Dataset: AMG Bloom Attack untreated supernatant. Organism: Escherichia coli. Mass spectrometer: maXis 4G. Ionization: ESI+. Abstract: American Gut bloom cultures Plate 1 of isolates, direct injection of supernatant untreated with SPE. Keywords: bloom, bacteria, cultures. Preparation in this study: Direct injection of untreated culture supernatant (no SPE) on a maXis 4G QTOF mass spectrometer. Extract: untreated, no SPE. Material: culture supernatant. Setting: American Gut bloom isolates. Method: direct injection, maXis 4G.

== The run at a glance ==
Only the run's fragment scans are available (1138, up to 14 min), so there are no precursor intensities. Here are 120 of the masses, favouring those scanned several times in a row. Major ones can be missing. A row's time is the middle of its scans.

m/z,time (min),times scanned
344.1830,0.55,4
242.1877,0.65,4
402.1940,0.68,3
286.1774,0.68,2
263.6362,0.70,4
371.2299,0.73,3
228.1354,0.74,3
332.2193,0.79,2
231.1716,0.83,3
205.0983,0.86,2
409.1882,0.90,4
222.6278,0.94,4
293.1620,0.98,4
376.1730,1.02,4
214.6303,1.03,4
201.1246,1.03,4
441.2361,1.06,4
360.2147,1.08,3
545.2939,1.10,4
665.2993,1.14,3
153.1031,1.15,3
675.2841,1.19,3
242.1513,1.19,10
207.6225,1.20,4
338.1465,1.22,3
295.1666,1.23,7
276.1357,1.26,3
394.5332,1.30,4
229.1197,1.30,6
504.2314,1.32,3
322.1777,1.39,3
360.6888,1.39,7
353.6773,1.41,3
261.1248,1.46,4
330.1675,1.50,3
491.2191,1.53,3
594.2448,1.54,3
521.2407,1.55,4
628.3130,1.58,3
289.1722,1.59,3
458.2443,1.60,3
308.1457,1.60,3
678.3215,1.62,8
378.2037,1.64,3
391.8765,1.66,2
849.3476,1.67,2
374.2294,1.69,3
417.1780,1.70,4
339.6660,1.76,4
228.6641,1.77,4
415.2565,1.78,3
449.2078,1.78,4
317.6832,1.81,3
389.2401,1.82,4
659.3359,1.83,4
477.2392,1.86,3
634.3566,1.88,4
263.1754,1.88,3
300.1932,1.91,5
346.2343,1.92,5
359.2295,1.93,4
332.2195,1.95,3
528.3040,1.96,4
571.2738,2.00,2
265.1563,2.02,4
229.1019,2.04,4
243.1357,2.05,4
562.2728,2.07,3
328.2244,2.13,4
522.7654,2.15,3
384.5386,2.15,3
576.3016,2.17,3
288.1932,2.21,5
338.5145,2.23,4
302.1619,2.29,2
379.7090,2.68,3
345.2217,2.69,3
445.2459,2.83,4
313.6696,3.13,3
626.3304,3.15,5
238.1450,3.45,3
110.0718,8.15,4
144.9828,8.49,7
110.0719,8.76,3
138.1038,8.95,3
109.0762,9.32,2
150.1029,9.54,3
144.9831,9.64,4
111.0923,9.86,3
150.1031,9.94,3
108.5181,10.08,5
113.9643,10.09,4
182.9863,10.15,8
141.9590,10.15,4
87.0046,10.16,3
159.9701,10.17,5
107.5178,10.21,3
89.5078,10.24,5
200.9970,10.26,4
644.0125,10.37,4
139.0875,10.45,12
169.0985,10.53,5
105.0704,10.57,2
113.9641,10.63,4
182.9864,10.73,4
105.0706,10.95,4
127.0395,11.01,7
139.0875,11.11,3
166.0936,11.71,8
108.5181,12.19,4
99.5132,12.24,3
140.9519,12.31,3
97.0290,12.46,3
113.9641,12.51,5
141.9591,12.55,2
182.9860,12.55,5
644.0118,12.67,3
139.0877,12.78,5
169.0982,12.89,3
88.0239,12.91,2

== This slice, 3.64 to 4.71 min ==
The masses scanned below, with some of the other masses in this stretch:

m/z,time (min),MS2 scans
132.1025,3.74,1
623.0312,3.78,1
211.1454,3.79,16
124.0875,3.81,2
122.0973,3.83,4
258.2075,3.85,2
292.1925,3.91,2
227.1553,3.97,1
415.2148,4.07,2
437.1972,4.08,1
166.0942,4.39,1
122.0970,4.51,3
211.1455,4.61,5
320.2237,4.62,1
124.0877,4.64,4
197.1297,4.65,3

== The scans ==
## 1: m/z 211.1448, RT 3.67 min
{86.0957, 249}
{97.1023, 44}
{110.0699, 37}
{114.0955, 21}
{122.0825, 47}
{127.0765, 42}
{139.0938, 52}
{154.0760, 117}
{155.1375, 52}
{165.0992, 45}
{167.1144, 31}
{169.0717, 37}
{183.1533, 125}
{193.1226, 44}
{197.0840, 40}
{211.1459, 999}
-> C11H19N2O2+; most likely C11H18N2O2 as [M+H]+. No structure assigned.

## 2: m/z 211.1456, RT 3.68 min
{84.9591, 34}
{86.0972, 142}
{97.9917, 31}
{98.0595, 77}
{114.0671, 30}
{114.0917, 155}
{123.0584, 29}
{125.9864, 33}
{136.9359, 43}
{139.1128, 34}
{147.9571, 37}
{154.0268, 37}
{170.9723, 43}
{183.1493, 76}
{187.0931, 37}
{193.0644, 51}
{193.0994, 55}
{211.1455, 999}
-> [M+H]+ of C11H18N2O2; a weak lead is Cyclo(proline-leucine), CC(C)CC1NC(=O)C2CCCN2C1=O or something close to it.

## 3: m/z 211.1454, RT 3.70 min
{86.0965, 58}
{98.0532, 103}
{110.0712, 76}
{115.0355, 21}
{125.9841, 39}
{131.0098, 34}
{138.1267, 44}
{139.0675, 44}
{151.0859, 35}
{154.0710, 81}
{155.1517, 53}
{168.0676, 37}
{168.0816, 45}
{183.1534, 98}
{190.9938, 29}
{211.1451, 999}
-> Ion formula C11H19N2O2+; adduct and structure open. This scan alone may not settle the call.

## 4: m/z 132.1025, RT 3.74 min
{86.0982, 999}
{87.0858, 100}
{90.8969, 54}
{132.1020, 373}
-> Ion formula C6H14NO2+; adduct and structure open. This scan alone may not settle the call.

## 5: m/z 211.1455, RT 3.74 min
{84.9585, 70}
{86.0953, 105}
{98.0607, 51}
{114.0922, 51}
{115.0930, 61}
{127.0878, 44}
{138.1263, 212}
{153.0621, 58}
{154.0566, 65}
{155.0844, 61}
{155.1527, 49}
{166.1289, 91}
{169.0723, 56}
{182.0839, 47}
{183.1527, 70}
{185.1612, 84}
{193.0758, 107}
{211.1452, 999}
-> Ion formula probably C11H19N2O2+.

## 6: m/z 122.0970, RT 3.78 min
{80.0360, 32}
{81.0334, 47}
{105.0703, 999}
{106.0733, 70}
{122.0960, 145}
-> Ion formula C8H12N+; adduct and structure open. (p = 0.98). Class: Benzene and substituted derivatives. This scan alone may not settle the call.
Fragment ions:
122.0960 = precursor
105.0703 = C8H9+ (loss of NH3)

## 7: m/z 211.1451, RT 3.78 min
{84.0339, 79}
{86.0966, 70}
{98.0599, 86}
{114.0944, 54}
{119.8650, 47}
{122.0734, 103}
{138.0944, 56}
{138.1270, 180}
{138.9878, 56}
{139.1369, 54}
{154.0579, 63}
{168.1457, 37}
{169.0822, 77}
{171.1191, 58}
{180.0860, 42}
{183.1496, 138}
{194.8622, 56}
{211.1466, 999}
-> Neutral losses: CO to 183.1496. By mass alone: 86.0966 C5H12N+. No formula scored well. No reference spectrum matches.

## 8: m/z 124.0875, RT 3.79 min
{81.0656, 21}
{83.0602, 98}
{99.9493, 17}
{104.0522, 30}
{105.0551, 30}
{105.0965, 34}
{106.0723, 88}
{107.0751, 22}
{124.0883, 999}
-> Ion formula probably C6H10N3+.

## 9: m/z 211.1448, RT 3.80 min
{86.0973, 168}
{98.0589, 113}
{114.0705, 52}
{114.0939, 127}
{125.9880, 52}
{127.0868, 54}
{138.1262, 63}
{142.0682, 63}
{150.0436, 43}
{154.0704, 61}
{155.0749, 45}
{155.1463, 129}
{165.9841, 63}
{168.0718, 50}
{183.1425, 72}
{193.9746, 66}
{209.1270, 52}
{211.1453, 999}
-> [M+H]+ of C11H18N2O2; a weak lead is Cyclo(proline-leucine), CC(C)CC1NC(=O)C2CCCN2C1=O or something close to it.

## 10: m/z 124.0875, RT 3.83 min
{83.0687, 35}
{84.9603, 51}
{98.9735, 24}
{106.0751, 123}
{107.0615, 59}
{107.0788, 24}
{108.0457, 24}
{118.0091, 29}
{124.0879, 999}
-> C6H10N3+; most likely C6H9N3 as [M+H]+. No structure assigned.

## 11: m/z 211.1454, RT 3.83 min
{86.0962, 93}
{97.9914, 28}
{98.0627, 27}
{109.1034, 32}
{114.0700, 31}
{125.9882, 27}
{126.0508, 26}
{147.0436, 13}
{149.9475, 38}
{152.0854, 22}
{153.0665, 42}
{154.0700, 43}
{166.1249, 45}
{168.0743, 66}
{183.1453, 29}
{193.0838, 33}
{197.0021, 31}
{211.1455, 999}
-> Ion formula probably C11H19N2O2+.

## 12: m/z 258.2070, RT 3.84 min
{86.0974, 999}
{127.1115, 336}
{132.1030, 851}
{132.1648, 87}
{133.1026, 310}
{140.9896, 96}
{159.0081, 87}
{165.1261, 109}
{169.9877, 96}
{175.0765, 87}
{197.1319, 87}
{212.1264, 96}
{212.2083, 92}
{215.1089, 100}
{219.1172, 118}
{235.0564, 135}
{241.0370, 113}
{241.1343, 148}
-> C14H28NO3+; most likely C14H27NO3 as [M+H]+. No structure assigned. (p = 0.89). Class: Carboxylic acids and derivatives.
Ranked candidates for C14H27NO3 [M+H]+:
Leu-C8:0, CCCCCCCC(=O)NC(CC(C)C)C(=O)O, p=15%
2-(octanoylamino)hexanoic acid, CCCCCCCC(=O)NC(CCCC)C(=O)O, p=6%
other, p=79%
Fragment ions:
133.1026 = C10H13+
132.1030 = C6H14NO2+
127.1115 = C8H15O+
86.0974 = C5H12N+

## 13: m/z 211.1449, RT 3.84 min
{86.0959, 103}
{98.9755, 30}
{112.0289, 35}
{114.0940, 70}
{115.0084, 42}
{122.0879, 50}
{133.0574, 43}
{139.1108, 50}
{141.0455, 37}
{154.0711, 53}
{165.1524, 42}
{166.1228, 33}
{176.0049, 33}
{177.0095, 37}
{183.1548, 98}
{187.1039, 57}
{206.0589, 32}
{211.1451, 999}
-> [M+H]+ of C11H18N2O2; a weak lead is Cyclo(proline-leucine), CC(C)CC1NC(=O)C2CCCN2C1=O or something close to it.

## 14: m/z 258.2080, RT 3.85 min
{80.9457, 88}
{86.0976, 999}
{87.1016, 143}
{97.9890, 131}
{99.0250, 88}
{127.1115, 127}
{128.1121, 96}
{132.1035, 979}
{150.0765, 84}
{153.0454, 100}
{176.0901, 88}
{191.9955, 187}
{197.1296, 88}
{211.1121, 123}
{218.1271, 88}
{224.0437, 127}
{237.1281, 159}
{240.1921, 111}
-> C14H28NO3+; most likely C14H27NO3 as [M+H]+. No structure assigned. Some main peaks are unassigned, so the spectrum may be mixed.

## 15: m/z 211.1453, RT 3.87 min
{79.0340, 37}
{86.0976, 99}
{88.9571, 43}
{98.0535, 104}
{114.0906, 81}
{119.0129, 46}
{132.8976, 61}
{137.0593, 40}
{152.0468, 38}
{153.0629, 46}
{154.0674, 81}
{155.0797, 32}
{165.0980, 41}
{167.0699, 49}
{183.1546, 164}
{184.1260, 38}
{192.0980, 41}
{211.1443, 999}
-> Ion formula C11H19N2O2+; adduct and structure open. This scan alone may not settle the call.

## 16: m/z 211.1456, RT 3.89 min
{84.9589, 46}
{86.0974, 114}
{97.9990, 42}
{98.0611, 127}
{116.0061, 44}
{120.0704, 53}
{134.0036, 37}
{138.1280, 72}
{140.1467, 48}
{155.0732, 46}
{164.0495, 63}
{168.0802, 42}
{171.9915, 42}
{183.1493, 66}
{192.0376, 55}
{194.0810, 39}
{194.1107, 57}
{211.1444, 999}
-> Ion formula C11H19N2O2+; adduct and structure open. This scan alone may not settle the call.

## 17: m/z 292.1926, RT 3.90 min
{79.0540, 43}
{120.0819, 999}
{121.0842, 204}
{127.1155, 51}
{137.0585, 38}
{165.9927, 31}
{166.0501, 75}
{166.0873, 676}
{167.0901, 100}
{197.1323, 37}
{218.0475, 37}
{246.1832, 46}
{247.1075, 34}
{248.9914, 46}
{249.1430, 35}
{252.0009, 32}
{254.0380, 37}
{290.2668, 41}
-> [M+H]+ of C17H25NO3; a weak lead is Phe-C8:0, CCCCCCCC(=O)NC(Cc1ccccc1)C(=O)O or something close to it. (p = 0.54). Class: Carboxylic acids and derivatives. This scan alone may not settle the call.
Ranked candidates for C17H25NO3 [M+H]+:
Phe-C8:0, CCCCCCCC(=O)NC(Cc1ccccc1)C(=O)O, p=28%
other, p=72%
Fragment ions:
166.0873 = C9H12NO2+
166.0501 = C8H8NO3+
120.0819 = C8H10N+
79.0540 = C6H7+

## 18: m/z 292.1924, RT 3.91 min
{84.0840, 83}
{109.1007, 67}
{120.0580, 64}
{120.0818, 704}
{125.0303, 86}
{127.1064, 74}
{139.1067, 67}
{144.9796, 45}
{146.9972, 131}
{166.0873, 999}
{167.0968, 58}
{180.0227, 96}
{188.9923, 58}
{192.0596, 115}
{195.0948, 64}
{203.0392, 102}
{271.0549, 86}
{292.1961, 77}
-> [M+H]+ of C17H25NO3; a weak lead is Phe-C8:0, CCCCCCCC(=O)NC(Cc1ccccc1)C(=O)O or something close to it. (p = 0.54). Class: Carboxylic acids and derivatives. This scan alone may not settle the call.
Ranked candidates for C17H25NO3 [M+H]+:
Phe-C8:0, CCCCCCCC(=O)NC(Cc1ccccc1)C(=O)O, p=28%
other, p=72%
Fragment ions:
166.0873 = C9H12NO2+
120.0818 = C8H10N+
109.1007 = C8H13+

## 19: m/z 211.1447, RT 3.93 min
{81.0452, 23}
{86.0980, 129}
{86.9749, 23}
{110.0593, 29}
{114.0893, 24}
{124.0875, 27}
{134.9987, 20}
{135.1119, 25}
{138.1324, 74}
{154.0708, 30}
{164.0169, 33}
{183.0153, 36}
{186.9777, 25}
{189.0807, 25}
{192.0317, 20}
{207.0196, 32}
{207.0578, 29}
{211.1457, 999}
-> C11H19N2O2+; most likely C11H18N2O2 as [M+H]+. No structure assigned.

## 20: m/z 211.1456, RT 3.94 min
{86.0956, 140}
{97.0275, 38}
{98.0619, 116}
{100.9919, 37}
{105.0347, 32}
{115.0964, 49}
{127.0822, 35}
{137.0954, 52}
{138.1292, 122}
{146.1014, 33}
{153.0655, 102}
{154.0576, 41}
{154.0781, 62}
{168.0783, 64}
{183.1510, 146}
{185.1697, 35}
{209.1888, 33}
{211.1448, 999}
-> [M+H]+ of C11H18N2O2; a weak lead is Cyclo(proline-leucine), CC(C)CC1NC(=O)C2CCCN2C1=O or something close to it.

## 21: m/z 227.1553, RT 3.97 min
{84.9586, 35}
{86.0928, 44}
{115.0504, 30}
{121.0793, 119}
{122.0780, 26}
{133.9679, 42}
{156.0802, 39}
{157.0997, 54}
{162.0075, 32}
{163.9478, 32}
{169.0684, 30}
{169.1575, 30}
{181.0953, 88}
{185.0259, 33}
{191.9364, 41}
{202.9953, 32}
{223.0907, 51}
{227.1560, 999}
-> Ion formula C15H19N2+; adduct and structure open. This scan alone may not settle the call.

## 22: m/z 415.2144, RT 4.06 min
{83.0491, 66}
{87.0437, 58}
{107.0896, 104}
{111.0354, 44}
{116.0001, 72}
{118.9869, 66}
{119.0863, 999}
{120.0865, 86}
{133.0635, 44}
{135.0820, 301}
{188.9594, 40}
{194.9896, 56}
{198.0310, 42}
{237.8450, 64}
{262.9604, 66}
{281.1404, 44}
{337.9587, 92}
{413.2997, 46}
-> Ion formula probably C24H31O6+. (p = 0.66).
Fragment ions:
281.1404 = C15H21O5+
119.0863 = C9H11+
87.0437 = C4H7O2+
83.0491 = C5H7O+

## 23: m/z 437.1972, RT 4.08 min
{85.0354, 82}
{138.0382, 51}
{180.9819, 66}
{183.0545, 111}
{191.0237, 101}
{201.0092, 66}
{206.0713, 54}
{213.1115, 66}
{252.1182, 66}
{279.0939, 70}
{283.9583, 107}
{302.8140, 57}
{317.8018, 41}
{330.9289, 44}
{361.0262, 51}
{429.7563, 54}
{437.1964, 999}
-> Ion formula probably C24H30NaO6+. This ion alone may not settle the call.

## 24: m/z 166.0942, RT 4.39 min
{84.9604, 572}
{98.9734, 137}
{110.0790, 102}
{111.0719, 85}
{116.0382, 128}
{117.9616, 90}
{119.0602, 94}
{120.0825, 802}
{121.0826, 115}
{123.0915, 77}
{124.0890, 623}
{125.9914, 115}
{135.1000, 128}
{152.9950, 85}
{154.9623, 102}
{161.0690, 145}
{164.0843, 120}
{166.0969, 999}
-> No formula scored well. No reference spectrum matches.

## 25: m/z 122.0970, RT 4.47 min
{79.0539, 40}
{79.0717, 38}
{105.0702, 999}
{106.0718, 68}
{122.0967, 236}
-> Ion formula C8H12N+; adduct and structure open. (p = 1.00). Class: Benzene and substituted derivatives.
Fragment ions:
122.0967 = precursor
105.0702 = C8H9+ (loss of NH3)
79.0539 = C6H7+ (loss of C2H5N)

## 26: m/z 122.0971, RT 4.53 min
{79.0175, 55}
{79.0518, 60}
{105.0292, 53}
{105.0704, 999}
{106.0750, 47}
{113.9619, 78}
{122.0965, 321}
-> Ion formula C8H12N+; adduct and structure open. (p = 1.00).
Fragment ions:
122.0965 = precursor
105.0704 = C8H9+ (loss of NH3)

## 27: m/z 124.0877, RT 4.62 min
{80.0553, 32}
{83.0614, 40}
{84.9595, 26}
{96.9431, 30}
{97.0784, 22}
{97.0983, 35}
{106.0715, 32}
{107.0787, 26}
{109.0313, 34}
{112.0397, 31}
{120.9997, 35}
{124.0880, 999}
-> Ion formula C6H10N3+; adduct and structure open. This scan alone may not settle the call.

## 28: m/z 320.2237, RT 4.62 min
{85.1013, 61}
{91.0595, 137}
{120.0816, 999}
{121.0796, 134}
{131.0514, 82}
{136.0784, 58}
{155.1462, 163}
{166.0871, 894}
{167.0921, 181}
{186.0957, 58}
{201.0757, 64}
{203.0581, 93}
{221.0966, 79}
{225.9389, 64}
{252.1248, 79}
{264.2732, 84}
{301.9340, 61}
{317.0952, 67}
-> C19H30NO3+; most likely C19H29NO3 as [M+H]+. No structure assigned. This scan alone may not settle the call. (p = 0.75).
Ranked candidates for C19H29NO3 [M+H]+:
Phe-C10:0, CCCCCCCCCC(=O)NC(Cc1ccccc1)C(=O)O, p=11%
other, p=89%
Fragment ions:
166.0871 = C9H12NO2+
120.0816 = C8H10N+
85.1013 = C6H13+

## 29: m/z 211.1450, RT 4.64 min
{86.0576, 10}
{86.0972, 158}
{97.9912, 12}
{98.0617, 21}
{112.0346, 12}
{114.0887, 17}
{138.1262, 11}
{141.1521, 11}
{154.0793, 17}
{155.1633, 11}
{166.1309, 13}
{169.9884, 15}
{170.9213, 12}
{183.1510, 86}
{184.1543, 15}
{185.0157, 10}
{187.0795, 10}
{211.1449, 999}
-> Ion formula C11H19N2O2+; adduct and structure open. (p = 0.99). Class: Carboxylic acids and derivatives.
Fragment ions:
211.1449 = precursor
183.1510 = C10H19N2O+ (loss of CO)
86.0972 = C5H12N+

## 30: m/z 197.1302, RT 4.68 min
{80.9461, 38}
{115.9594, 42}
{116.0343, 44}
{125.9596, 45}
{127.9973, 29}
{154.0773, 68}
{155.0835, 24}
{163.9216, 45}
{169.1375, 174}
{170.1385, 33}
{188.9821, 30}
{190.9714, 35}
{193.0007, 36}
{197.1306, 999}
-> Ion formula probably C10H17N2O2+. This scan alone may not settle the call.

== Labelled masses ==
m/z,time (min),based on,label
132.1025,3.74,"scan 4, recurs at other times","probably C6H14NO2+ (perhaps background, or a peak's tail)"
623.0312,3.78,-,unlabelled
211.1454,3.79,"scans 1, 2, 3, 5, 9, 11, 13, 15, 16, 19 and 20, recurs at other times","tentatively Cyclo(proline-leucine) or an isomer, C11H18N2O2 [M+H]+ (perhaps background, or a peak's tail)"
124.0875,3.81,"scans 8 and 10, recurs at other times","probably C6H9N3 [M+H]+ (perhaps background, or a peak's tail)"
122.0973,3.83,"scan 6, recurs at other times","probably C8H12N+ (perhaps background, or a peak's tail)"
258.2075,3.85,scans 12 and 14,probably C14H27NO3 [M+H]+
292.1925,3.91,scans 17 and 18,"tentatively Phe-C8:0 or an isomer, C17H25NO3 [M+H]+"
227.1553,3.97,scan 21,probably C15H19N2+
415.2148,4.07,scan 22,tentatively C24H31O6+
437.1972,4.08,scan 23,tentatively C24H30NaO6+
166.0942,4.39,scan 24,unlabelled
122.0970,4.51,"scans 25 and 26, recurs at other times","C8H12N+ (perhaps background, or a peak's tail)"
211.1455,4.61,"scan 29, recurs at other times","C11H19N2O2+ (perhaps background, or a peak's tail)"
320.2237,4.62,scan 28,probably C19H29NO3 [M+H]+
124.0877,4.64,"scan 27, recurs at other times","probably C6H10N3+ (perhaps background, or a peak's tail)"
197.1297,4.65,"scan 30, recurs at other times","tentatively C10H17N2O2+ (perhaps background, or a peak's tail)"